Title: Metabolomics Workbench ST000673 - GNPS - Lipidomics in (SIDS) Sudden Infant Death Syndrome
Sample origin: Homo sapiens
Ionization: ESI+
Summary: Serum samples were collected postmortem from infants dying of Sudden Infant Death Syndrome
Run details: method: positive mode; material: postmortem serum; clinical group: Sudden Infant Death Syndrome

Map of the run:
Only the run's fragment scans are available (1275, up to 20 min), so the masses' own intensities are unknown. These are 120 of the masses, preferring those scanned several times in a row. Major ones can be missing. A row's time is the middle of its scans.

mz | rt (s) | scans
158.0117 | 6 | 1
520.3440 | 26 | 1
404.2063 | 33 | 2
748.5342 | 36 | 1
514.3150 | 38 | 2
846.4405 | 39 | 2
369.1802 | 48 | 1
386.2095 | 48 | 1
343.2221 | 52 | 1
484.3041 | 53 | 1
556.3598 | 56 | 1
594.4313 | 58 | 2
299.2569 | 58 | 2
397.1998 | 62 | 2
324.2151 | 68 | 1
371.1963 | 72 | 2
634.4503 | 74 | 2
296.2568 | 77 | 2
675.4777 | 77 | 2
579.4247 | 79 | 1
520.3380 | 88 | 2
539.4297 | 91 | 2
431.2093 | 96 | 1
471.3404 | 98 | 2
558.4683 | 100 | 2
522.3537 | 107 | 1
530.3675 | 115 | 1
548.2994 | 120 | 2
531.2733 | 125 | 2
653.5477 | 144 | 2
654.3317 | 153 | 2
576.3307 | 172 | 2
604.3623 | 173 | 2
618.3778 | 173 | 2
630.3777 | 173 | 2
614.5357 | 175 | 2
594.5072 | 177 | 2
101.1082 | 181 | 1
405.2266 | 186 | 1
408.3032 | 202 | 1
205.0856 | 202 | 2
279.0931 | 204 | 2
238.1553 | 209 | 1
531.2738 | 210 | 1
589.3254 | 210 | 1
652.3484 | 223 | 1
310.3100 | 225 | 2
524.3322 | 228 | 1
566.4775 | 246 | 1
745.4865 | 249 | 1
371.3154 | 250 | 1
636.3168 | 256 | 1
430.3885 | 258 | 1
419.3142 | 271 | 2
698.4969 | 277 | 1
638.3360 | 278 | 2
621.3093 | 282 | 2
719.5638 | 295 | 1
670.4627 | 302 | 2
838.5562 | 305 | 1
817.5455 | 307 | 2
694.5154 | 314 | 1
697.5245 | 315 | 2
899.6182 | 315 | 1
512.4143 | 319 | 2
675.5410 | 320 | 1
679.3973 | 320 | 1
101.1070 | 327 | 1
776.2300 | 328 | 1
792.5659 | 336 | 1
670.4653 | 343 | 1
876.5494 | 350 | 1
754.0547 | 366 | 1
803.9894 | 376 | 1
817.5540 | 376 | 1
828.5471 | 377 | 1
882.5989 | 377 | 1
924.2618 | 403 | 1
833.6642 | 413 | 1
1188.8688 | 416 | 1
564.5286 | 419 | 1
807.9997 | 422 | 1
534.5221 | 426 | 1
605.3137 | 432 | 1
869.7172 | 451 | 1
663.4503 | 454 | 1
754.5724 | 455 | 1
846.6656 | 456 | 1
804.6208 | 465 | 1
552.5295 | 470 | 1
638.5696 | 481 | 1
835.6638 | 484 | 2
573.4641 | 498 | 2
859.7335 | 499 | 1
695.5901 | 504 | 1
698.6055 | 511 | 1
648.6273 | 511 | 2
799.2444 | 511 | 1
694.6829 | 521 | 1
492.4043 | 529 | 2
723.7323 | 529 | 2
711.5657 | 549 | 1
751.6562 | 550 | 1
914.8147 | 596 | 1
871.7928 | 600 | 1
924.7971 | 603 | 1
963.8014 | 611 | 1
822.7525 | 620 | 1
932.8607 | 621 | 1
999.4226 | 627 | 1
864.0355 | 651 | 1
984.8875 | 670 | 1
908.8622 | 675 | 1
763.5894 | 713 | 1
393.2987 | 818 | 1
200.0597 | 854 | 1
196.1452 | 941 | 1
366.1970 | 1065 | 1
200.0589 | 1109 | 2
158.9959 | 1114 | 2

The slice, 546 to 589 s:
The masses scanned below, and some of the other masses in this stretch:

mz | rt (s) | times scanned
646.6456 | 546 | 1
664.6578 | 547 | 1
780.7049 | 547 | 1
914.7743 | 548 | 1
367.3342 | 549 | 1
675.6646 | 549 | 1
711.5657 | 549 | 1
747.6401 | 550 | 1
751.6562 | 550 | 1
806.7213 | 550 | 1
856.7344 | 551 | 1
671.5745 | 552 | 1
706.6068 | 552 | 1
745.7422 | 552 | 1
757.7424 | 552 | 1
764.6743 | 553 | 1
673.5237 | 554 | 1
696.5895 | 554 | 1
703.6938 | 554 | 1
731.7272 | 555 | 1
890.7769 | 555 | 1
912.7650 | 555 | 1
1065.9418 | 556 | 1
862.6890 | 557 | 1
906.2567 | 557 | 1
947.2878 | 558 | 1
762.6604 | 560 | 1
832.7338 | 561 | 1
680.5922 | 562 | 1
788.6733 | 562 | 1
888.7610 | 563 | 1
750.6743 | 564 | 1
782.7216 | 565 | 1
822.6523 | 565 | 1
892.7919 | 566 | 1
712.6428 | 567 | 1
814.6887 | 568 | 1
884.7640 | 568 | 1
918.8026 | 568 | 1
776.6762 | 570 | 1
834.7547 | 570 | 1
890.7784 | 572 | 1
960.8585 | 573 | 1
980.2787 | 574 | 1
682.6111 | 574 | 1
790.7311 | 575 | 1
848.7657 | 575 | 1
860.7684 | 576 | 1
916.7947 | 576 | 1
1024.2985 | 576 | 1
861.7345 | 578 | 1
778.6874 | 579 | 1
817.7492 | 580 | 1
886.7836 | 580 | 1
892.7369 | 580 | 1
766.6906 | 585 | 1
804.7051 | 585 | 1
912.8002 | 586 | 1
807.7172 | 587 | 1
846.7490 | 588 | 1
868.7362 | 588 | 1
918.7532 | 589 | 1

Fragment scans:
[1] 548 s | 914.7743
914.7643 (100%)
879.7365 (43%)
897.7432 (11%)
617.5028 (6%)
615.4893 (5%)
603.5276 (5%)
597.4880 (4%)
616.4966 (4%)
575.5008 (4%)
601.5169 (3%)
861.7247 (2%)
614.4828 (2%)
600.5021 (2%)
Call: Ion formula C57H104NO7+; adduct and structure open.

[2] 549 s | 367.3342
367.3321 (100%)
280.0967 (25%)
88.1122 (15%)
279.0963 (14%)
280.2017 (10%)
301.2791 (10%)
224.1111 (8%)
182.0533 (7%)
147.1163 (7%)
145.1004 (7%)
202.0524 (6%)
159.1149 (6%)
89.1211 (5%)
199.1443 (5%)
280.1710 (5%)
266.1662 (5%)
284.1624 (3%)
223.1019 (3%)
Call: By mass alone: 147.1163 C11H15+, 88.1122 C5H14N+.

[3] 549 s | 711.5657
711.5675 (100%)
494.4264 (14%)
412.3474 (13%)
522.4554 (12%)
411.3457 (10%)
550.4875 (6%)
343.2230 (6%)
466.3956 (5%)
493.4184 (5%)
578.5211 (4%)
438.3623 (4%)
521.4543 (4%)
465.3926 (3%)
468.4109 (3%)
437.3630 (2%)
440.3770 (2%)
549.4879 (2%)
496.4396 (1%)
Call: Ion formula C47H76NaO3+; adduct and structure open. This ion alone may not settle the call.

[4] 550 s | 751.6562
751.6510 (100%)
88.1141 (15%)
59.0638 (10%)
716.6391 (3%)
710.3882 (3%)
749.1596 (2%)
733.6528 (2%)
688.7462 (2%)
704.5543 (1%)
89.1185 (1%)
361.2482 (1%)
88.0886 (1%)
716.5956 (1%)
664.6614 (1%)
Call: Best ion formula, uncertain: C45H87N2O6+. This ion alone may not settle the call.

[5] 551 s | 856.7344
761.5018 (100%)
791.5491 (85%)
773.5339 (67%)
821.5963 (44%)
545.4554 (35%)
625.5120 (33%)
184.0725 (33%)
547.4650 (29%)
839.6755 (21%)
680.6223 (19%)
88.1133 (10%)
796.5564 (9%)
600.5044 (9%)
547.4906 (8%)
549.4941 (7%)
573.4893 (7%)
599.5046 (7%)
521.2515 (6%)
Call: [M+NH4]+ of TG 51:5, C54H94O6 (rule-based lipid annotation).
Annotated peaks:
545.4554 = C35H61O4+
547.4906 = C32H67O6+
573.4893 = C37H65O4+
599.5046 = C39H67O4+
680.6223 = C42H82NO5+ (loss of C12H16O)

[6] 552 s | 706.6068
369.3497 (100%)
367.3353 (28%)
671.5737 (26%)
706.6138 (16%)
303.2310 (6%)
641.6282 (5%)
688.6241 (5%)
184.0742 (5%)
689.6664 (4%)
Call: Lipid CE 20:4;O (C47H76O3, [M+NH4]+); chains and positions are not fixed. Confidence 0.96.
Annotated peaks:
303.2310 = C20H31O2+
367.3353 = C27H43+
369.3497 = C27H45+
671.5737 = C47H75O2+ (loss of H2O + NH3)
706.6138 = C47H80NO3+ precursor

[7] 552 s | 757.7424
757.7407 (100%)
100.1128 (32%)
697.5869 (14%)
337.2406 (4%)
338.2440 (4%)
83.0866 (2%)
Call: By mass alone: 100.1128 C6H14N+, 83.0866 C6H11+.

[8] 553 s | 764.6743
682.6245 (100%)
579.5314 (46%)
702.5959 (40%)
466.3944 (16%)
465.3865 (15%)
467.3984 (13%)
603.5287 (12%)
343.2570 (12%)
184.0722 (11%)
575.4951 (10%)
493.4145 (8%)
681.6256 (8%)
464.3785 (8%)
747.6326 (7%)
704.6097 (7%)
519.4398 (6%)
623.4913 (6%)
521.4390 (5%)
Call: Best ion formula, uncertain: C47H90NO6+.
Annotated peaks:
519.4398 = C33H59O4+
579.5314 = C37H71O4+ (loss of C10H19NO2)
682.6245 = C46H82O3+•

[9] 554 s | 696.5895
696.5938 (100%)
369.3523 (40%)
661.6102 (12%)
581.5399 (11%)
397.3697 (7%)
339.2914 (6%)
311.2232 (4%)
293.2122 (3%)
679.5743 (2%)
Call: Best ion formula, uncertain: C45H78NO4+. Confidence 0.83.
Annotated peaks:
293.2122 = C18H29O3+
311.2232 = C18H31O4+
369.3523 = C27H45+
696.5938 = C45H78NO4+ precursor

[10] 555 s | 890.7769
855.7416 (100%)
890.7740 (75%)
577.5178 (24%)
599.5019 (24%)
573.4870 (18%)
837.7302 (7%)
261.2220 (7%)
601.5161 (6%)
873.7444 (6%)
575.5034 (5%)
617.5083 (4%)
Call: Likely formula C55H100O7 ([M+NH4]+, ion C55H104NO7+). Confidence 0.99.
Annotated peaks:
261.2220 = C18H29O+
573.4870 = C37H65O4+
575.5034 = C37H67O4+
577.5178 = C37H69O4+
601.5161 = C39H69O4+
837.7302 = C55H97O5+ (loss of 2 H2O + NH3)
855.7416 = C55H99O6+ (loss of H2O + NH3)
890.7740 = C55H104NO7+ precursor

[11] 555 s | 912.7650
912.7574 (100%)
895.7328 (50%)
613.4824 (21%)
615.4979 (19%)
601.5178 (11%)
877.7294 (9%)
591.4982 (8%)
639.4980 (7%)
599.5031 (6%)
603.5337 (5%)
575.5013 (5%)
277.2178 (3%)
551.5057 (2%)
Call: Best ion formula, uncertain: C57H102NO7+.
Annotated peaks:
277.2178 = C18H29O2+
575.5013 = C37H67O4+
591.4982 = C37H67O5+
599.5031 = C39H67O4+
601.5178 = C39H69O4+
603.5337 = C39H71O4+
613.4824 = C39H65O5+
615.4979 = C39H67O5+
639.4980 = C41H67O5+
877.7294 = C57H97O6+ (loss of H2O + NH3)
895.7328 = C57H99O7+ (loss of NH3)
912.7574 = C57H102NO7+ precursor

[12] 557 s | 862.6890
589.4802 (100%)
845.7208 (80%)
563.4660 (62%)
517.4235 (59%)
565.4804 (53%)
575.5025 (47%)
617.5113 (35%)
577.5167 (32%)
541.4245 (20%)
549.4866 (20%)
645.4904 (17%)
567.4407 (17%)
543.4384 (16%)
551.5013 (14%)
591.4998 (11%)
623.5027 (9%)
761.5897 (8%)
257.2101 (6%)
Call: [M+NH4]+ of TG 52:9, C55H88O6 (rule-based lipid annotation).
Annotated peaks:
257.2101 = C15H29O3+
517.4235 = C33H57O4+
541.4245 = C35H57O4+
543.4384 = C35H59O4+
549.4866 = C35H65O4+
551.5013 = C35H67O4+
563.4660 = C35H63O5+
565.4804 = C35H65O5+
567.4407 = C37H59O4+
575.5025 = C37H67O4+
577.5167 = C37H69O4+
589.4802 = C37H65O5+
591.4998 = C37H67O5+
617.5113 = C39H69O5+
623.5027 = C41H67O4+
645.4904 = C43H65O4+

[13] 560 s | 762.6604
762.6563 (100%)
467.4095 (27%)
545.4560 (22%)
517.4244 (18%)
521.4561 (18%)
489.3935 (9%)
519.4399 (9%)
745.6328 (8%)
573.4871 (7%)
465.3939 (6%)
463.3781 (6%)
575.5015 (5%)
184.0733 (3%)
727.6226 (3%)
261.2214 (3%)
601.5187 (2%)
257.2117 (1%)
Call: Level 3: TG 44:3 | C47H84O6 | [M+NH4]+.
Annotated peaks:
257.2117 = C15H29O3+
261.2214 = C18H29O+
463.3781 = C29H51O4+
465.3939 = C29H53O4+
467.4095 = C29H55O4+
489.3935 = C31H53O4+
517.4244 = C33H57O4+
519.4399 = C33H59O4+
521.4561 = C33H61O4+
545.4560 = C35H61O4+
573.4871 = C37H65O4+ (loss of C10H23NO2)
575.5015 = C37H67O4+ (loss of C10H21NO2)
601.5187 = C39H69O4+ (loss of C8H19NO2)
727.6226 = C47H83O5+ (loss of H2O + NH3)
745.6328 = C47H85O6+ (loss of NH3)
762.6563 = C47H88NO6+ precursor

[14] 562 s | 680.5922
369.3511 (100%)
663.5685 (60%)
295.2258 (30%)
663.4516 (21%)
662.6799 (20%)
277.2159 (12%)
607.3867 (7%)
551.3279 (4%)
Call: Likely formula C45H74O3 ([M+NH4]+, ion C45H78NO3+). Confidence 0.98.
Chance of each structure for C45H74O3 [M+NH4]+:
CCCCCc1oc(CCCCCCC(=O)OC2CCC3(C)C(=CCC4C3CCC3(C)C(C(C)CCCC(C)C)CCC43)C2)c(C)c1C: 14%
CCCc1oc(CCCCCCCCC(=O)OC2CCC3(C)C(=CCC4C3CCC3(C)C(C(C)CCCC(C)C)CCC43)C2)c(C)c1C: 10%
other: 76%
Annotated peaks:
277.2159 = C18H29O2+
295.2258 = C18H31O3+
369.3511 = C27H45+
663.5685 = C45H75O3+ (loss of NH3)

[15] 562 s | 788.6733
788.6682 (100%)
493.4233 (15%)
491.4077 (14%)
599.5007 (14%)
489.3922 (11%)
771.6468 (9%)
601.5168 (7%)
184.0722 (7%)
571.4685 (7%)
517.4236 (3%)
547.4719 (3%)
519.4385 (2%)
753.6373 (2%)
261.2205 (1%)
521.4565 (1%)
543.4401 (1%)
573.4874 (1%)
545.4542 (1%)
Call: [M+NH4]+ of TG 46:4, C49H86O6 (rule-based lipid annotation).
Annotated peaks:
261.2205 = C18H29O+
489.3922 = C31H53O4+
491.4077 = C31H55O4+
493.4233 = C31H57O4+
517.4236 = C33H57O4+
519.4385 = C33H59O4+
521.4565 = C33H61O4+
543.4401 = C35H59O4+
545.4542 = C35H61O4+
547.4719 = C35H63O4+
571.4685 = C37H63O4+
573.4874 = C37H65O4+
599.5007 = C39H67O4+ (loss of C10H23NO2)
601.5168 = C39H69O4+ (loss of C10H21NO2)
753.6373 = C49H85O5+ (loss of H2O + NH3)
771.6468 = C49H87O6+ (loss of NH3)
788.6682 = C49H90NO6+ precursor

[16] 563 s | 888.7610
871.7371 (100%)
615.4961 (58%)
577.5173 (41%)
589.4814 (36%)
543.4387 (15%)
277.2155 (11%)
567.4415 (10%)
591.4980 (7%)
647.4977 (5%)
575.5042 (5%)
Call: Likely formula C55H98O7 ([M+NH4]+, ion C55H102NO7+). Confidence 0.99.
Annotated peaks:
277.2155 = C18H29O2+
543.4387 = C35H59O4+
575.5042 = C37H67O4+
577.5173 = C37H69O4+
589.4814 = C37H65O5+
591.4980 = C37H67O5+
615.4961 = C39H67O5+
871.7371 = C55H99O7+ (loss of NH3)

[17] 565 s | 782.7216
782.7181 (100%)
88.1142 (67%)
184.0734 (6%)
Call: Ion formula C48H96NO6+; adduct and structure open.

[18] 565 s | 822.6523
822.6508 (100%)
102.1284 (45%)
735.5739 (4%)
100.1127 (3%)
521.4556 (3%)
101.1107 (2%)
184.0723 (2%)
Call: By mass alone: 102.1284 C6H16N+, 100.1127 C6H14N+.

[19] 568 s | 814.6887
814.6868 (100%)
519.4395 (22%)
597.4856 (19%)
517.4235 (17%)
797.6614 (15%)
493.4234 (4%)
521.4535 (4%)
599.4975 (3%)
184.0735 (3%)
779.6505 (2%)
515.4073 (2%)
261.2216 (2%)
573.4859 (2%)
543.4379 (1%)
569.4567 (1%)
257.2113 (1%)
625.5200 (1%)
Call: Lipid: TG 48:5 (C51H88O6, [M+NH4]+).
Annotated peaks:
257.2113 = C15H29O3+
261.2216 = C18H29O+
493.4234 = C31H57O4+
515.4073 = C33H55O4+
517.4235 = C33H57O4+
519.4395 = C33H59O4+
521.4535 = C33H61O4+
543.4379 = C35H59O4+
569.4567 = C37H61O4+
573.4859 = C37H65O4+
597.4856 = C39H65O4+
625.5200 = C41H69O4+ (loss of C10H23NO2)
779.6505 = C51H87O5+ (loss of H2O + NH3)
797.6614 = C51H89O6+ (loss of NH3)
814.6868 = C51H92NO6+ precursor

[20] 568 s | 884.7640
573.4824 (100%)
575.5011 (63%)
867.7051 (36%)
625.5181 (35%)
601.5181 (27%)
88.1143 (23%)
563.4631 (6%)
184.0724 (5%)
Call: Precursor ion composition C56H102NO6+; no structure assigned.
Annotated peaks:
563.4631 = C35H63O5+
575.5011 = C37H67O4+
601.5181 = C39H69O4+
625.5181 = C41H69O4+

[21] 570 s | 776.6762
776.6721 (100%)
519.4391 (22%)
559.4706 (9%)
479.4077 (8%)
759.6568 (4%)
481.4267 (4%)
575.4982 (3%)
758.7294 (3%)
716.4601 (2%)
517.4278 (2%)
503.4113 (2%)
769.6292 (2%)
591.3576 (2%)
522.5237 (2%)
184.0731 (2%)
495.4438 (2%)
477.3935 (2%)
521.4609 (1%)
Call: Level 3: TG 45:3 | C48H86O6 | [M+NH4]+.
Annotated peaks:
477.3935 = C30H53O4+
479.4077 = C30H55O4+
481.4267 = C30H57O4+
495.4438 = C31H59O4+
503.4113 = C32H55O4+
517.4278 = C33H57O4+
519.4391 = C33H59O4+
522.5237 = C34H68NO2+
559.4706 = C36H63O4+
776.6721 = C48H90NO6+ precursor

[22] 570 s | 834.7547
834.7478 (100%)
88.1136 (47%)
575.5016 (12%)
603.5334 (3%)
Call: Best ion formula, uncertain: C52H100NO6+. This scan alone may not settle the call.

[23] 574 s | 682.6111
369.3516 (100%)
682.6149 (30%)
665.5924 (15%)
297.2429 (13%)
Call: Lipid CE 18:2;O (C45H76O3, [M+NH4]+); chains and positions are not fixed. Confidence 0.99.
Annotated peaks:
297.2429 = C18H33O3+
369.3516 = C27H45+
682.6149 = C45H80NO3+ precursor

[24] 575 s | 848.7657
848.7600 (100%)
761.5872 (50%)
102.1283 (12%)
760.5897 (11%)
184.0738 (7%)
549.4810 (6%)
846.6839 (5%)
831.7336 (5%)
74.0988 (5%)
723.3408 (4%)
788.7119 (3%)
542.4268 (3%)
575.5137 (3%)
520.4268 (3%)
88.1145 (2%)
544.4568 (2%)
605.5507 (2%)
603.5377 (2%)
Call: Best ion formula, uncertain: C53H102NO6+.

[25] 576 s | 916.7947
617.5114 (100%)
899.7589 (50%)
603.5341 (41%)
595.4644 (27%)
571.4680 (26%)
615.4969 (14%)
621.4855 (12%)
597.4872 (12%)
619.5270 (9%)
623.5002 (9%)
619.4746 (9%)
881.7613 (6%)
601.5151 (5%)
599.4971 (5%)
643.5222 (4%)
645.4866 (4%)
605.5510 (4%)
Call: Likely formula C57H102O7 ([M+NH4]+, ion C57H106NO7+). Confidence 0.97. Class: Glycerolipids.
Annotated peaks:
571.4680 = C37H63O4+
601.5151 = C39H69O4+
603.5341 = C39H71O4+
605.5510 = C39H73O4+
615.4969 = C39H67O5+
617.5114 = C39H69O5+
619.5270 = C39H71O5+
881.7613 = C57H101O6+ (loss of H2O + NH3)

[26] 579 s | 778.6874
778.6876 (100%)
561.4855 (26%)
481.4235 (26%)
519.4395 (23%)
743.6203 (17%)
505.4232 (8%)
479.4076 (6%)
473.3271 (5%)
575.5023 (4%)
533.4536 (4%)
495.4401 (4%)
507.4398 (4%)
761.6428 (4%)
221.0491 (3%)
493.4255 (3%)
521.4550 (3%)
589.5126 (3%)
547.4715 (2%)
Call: Level 3: TG 45:2 | C48H88O6 | [M+NH4]+.
Annotated peaks:
479.4076 = C30H55O4+
481.4235 = C30H57O4+
493.4255 = C31H57O4+
495.4401 = C31H59O4+
505.4232 = C32H57O4+
507.4398 = C32H59O4+
519.4395 = C33H59O4+
521.4550 = C33H61O4+
533.4536 = C34H61O4+
547.4715 = C35H63O4+
561.4855 = C36H65O4+
575.5023 = C37H67O4+
778.6876 = C48H92NO6+ precursor

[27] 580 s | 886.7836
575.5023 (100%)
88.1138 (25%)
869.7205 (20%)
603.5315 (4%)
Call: Ion formula C56H104NO6+; adduct and structure open. Confidence 0.99. Class: Glycerolipids.
Annotated peaks:
575.5023 = C37H67O4+
603.5315 = C39H71O4+

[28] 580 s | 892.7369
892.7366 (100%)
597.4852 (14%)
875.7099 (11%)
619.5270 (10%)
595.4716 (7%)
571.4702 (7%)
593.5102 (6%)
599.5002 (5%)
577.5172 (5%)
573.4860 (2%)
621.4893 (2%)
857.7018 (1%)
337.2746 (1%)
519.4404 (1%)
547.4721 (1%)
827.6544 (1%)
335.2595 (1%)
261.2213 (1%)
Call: triacylglycerol; TG 54:8; C57H94O6; [M+NH4]+.
Annotated peaks:
261.2213 = C18H29O+
335.2595 = C21H35O3+
337.2746 = C21H37O3+
519.4404 = C33H59O4+
547.4721 = C35H63O4+
571.4702 = C37H63O4+
573.4860 = C37H65O4+
577.5172 = C37H69O4+
593.5102 = C37H69O5+
595.4716 = C39H63O4+
597.4852 = C39H65O4+
599.5002 = C39H67O4+
619.5270 = C39H71O5+
621.4893 = C41H65O4+
857.7018 = C57H93O5+ (loss of H2O + NH3)
875.7099 = C57H95O6+ (loss of NH3)
892.7366 = C57H98NO6+ precursor

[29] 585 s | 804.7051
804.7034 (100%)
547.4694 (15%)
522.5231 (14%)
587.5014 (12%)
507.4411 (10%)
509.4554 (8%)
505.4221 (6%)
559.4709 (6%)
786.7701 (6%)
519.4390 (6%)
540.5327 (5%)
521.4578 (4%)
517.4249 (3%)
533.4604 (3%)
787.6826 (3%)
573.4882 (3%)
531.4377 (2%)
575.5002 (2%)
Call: Ion formula C50H94NO6+; adduct and structure open. Confidence 0.98.
Annotated peaks:
505.4221 = C32H57O4+
507.4411 = C32H59O4+
509.4554 = C32H61O4+
517.4249 = C33H57O4+
519.4390 = C33H59O4+
521.4578 = C33H61O4+
522.5231 = C34H68NO2+
531.4377 = C34H59O4+
540.5327 = C34H70NO3+
547.4694 = C35H63O4+
559.4709 = C36H63O4+
573.4882 = C37H65O4+
575.5002 = C37H67O4+
587.5014 = C38H67O4+
787.6826 = C50H91O6+ (loss of NH3)
804.7034 = C50H94NO6+ precursor

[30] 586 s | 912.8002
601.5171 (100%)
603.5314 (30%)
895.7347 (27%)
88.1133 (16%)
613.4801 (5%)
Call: Likely formula C58H102O6 ([M+NH4]+, ion C58H106NO6+). Confidence 0.98. Class: Glycerolipids.
Annotated peaks:
601.5171 = C39H69O4+
603.5314 = C39H71O4+
613.4801 = C39H65O5+

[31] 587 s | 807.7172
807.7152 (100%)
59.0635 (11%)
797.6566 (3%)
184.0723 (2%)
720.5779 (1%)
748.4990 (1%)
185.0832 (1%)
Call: Best ion formula, uncertain: C49H95N2O6+. This ion alone may not settle the call.

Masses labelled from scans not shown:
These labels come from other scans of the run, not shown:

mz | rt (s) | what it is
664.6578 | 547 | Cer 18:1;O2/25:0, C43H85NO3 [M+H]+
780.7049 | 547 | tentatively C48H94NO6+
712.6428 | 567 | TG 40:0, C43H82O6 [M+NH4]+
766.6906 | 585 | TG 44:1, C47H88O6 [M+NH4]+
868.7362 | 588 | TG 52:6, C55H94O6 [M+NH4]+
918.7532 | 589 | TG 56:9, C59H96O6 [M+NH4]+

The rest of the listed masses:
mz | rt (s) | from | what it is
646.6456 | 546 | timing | probably [M+H-H2O]+ of the molecule that gives 664.6578 (Cer 18:1;O2/25:0)
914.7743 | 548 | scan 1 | probably C57H104NO7+
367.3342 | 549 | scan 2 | unknown
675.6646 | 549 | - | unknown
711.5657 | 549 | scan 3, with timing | probably [M+Na]+ of the molecule that gives 706.6068 (CE 20:4;O)
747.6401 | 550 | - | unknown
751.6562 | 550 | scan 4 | tentatively C45H87N2O6+
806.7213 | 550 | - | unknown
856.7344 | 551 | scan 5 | TG 51:5, C54H94O6 [M+NH4]+
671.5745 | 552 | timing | probably [M+H-H2O]+ of the molecule that gives 706.6068 (CE 20:4;O)
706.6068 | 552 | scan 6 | CE 20:4;O, C47H76O3 [M+NH4]+
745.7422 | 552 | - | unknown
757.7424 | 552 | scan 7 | unknown
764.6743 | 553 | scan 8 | tentatively C47H90NO6+
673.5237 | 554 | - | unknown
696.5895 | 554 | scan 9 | tentatively C45H78NO4+
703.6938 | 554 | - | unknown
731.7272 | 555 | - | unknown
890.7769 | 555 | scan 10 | probably C55H100O7 [M+NH4]+
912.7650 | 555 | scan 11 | tentatively C57H102NO7+
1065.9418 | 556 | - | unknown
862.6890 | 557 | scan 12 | TG 52:9, C55H88O6 [M+NH4]+
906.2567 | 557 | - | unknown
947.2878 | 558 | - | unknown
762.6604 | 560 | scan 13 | TG 44:3, C47H84O6 [M+NH4]+
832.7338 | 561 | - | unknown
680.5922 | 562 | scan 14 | probably C45H74O3 [M+NH4]+
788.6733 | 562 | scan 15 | TG 46:4, C49H86O6 [M+NH4]+
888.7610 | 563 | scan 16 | probably C55H98O7 [M+NH4]+
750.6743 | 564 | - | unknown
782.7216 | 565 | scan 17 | probably C48H96NO6+
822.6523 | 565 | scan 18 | unknown
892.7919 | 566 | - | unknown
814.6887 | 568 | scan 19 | TG 48:5, C51H88O6 [M+NH4]+
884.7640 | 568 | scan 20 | C56H102NO6+
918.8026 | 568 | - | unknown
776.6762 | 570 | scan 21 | TG 45:3, C48H86O6 [M+NH4]+
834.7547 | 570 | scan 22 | tentatively C52H100NO6+
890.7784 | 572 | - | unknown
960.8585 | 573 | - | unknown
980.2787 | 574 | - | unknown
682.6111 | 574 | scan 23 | CE 18:2;O, C45H76O3 [M+NH4]+
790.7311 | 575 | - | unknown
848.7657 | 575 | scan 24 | tentatively C53H102NO6+
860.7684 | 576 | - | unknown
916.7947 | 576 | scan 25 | probably C57H102O7 [M+NH4]+
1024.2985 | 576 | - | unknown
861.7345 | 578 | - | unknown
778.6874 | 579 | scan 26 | TG 45:2, C48H88O6 [M+NH4]+
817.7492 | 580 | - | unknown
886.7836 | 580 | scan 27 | C56H104NO6+
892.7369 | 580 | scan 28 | TG 54:8, C57H94O6 [M+NH4]+
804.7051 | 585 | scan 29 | C50H94NO6+
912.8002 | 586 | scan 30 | probably C58H102O6 [M+NH4]+
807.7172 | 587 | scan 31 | tentatively C49H95N2O6+
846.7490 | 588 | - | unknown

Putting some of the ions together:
- At 547 s, 2 masses probably come from one molecule, Cer 18:1;O2/25:0 (C43H85NO3): 664.6578 [M+H]+ and 646.6456 [M+H-H2O]+.
- At 552 s, 3 masses probably come from one molecule, CE 20:4;O (C47H76O3): 706.6068 [M+NH4]+, 711.5657 [M+Na]+ and 671.5745 [M+H-H2O]+.